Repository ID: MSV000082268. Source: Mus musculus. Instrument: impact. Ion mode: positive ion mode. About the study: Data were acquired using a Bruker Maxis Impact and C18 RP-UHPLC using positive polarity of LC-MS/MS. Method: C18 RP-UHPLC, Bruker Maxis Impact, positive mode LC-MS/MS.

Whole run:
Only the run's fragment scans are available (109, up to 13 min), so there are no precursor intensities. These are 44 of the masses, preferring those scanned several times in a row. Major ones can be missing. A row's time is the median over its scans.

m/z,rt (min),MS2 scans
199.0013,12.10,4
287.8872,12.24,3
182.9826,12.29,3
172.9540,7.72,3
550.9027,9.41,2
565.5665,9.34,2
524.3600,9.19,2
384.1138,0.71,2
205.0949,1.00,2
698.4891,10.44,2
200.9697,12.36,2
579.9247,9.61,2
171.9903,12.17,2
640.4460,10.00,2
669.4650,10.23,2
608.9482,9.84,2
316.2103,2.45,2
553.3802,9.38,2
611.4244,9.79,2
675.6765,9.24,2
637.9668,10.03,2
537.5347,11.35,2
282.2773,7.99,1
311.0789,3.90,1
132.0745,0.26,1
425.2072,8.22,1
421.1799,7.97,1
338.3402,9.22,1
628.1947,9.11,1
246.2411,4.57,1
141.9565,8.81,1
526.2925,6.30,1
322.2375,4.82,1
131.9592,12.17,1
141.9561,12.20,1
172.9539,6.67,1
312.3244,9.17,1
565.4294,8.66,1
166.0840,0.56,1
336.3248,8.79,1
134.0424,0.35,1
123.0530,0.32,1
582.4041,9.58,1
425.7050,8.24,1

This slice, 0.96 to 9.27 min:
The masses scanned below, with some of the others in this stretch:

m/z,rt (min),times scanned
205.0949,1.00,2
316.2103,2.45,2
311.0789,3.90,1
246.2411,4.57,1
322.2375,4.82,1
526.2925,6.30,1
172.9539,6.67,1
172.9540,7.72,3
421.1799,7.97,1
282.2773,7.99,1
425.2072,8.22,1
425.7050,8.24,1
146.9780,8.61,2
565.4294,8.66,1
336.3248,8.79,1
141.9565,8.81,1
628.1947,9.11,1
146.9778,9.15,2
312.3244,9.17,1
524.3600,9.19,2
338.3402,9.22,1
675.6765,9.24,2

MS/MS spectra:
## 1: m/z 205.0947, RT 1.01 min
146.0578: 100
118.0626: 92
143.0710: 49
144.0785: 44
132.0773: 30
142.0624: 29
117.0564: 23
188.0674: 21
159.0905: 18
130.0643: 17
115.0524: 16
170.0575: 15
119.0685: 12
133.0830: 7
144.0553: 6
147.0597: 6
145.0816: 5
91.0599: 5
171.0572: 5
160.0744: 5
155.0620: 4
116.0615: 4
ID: Losses from the precursor: NH3 to 188.0674, H2O + NH3 to 170.0575. Tentative formulas, best first: C9H14N2NaO2+ 0.11. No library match.

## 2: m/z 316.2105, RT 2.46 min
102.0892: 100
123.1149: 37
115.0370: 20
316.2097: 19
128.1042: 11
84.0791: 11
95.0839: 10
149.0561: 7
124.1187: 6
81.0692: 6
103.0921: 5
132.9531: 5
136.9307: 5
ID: Best ion formula, uncertain: C16H30NO5+. This scan alone may not settle the call.

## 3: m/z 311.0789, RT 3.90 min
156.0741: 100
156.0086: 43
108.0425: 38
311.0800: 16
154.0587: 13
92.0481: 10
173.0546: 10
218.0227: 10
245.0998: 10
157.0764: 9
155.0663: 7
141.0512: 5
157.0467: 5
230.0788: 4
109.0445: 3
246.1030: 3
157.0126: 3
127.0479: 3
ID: [M+H]+ of C12H14N4O4S, probably Sulfadimethoxine, COc1cc(NS(=O)(=O)c2ccc(N)cc2)nc(OC)n1. Some main peaks are unassigned, so the spectrum may be mixed.

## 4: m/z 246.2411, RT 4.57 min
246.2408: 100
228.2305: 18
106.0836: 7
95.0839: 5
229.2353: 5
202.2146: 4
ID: Best ion formula, uncertain: C14H32NO2+.
Peaks: 202.2146 C12H28NO+; 228.2305 C14H30NO+; 246.2408 precursor
Structure candidates for C14H28O2 [M+NH4]+, most likely first: Myristic acid, CCCCCCCCCCCCCC(=O)O: 11%; other: 89%

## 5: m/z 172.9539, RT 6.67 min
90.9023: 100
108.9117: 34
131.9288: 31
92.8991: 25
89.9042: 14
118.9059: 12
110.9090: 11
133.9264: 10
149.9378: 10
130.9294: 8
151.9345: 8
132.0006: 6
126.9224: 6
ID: Reads as inorganic or metal-containing ion.

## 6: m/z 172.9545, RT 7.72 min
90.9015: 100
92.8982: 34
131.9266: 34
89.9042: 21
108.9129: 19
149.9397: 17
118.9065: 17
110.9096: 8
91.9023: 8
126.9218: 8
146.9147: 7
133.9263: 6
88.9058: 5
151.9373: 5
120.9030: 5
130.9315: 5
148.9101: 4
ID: Reads as inorganic or metal-containing ion.

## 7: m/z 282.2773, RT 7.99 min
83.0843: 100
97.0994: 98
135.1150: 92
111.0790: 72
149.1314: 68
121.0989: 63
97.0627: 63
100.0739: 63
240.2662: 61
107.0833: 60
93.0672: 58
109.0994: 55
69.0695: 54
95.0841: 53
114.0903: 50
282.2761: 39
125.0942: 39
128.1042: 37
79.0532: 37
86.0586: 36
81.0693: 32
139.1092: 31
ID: The ion is C18H36NO+. This scan alone may not settle the call. Some main peaks are unassigned, so the spectrum may be mixed.

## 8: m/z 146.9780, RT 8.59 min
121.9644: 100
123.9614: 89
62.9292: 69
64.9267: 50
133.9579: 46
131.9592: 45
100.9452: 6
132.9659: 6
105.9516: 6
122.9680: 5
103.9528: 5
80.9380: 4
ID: Reads as inorganic or metal-containing ion.

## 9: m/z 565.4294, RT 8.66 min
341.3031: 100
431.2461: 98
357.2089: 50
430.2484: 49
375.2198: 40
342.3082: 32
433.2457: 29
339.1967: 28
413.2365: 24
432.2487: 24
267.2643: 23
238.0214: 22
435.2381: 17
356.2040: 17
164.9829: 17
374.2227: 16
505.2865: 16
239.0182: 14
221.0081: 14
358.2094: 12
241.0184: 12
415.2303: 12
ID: No formula scored well. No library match.

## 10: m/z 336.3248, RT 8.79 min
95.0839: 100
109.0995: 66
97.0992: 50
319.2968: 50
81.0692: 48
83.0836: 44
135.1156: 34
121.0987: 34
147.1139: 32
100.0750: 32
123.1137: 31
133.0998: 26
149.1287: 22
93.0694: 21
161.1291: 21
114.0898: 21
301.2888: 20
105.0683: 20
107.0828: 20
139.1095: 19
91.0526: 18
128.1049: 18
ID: The ion is C22H42NO+. This scan alone may not settle the call. Some main peaks are unassigned, so the spectrum may be mixed.

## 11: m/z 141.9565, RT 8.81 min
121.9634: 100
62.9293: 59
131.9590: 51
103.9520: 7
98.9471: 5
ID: Reads as inorganic or metal-containing ion.

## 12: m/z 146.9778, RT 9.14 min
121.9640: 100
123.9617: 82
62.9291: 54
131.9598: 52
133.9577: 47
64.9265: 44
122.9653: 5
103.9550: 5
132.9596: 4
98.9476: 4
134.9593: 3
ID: Reads as inorganic or metal-containing ion.

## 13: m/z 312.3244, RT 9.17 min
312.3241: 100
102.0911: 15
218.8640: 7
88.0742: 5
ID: Ion C20H42NO+, likely [M+H]+ of C20H41NO; structure open. This scan alone may not settle the call.
Peaks: 102.0911 C5H12NO+; 312.3241 precursor

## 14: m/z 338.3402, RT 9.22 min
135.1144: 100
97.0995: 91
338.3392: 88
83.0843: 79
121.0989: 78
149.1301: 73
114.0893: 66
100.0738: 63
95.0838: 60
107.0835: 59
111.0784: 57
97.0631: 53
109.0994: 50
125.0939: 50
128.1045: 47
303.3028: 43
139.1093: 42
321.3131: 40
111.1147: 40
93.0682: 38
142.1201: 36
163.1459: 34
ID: The ion is C22H44NO+. This scan alone may not settle the call. Some main peaks are unassigned, so the spectrum may be mixed.

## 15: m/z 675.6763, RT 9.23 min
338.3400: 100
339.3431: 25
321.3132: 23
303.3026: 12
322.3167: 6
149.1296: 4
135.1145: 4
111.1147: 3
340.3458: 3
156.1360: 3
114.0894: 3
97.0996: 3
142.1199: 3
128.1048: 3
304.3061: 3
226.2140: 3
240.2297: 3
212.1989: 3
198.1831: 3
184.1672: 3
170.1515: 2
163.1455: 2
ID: The ion is C44H87N2O2+. This scan alone may not settle the call.
Peaks: 303.3026 C22H39+; 321.3132 C22H41O+; 338.3400 C22H44NO+

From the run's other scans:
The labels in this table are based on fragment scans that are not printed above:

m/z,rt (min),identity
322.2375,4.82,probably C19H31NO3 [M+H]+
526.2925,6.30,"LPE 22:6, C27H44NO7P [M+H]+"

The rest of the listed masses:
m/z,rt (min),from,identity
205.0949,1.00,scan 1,not assigned
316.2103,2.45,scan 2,tentatively C16H30NO5+
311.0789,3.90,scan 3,"likely Sulfadimethoxine, C12H14N4O4S [M+H]+ (the spectrum may be mixed), often an added standard"
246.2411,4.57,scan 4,tentatively C14H32NO2+
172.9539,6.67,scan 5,probably an inorganic or metal-containing ion
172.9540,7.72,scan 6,probably an inorganic or metal-containing ion
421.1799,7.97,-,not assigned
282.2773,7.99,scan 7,probably C18H36NO+ (the spectrum may be mixed)
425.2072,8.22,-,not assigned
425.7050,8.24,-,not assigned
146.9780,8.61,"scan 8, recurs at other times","probably an inorganic or metal-containing ion (perhaps background, or a peak's tail)"
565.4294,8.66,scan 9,not assigned
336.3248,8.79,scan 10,probably C22H42NO+ (the spectrum may be mixed)
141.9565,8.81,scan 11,probably an inorganic or metal-containing ion
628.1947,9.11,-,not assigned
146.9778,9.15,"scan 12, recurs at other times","probably an inorganic or metal-containing ion (perhaps background, or a peak's tail)"
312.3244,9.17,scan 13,probably C20H41NO [M+H]+
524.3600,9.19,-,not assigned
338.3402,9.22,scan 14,probably C22H44NO+ (the spectrum may be mixed)
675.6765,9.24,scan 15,probably C44H87N2O2+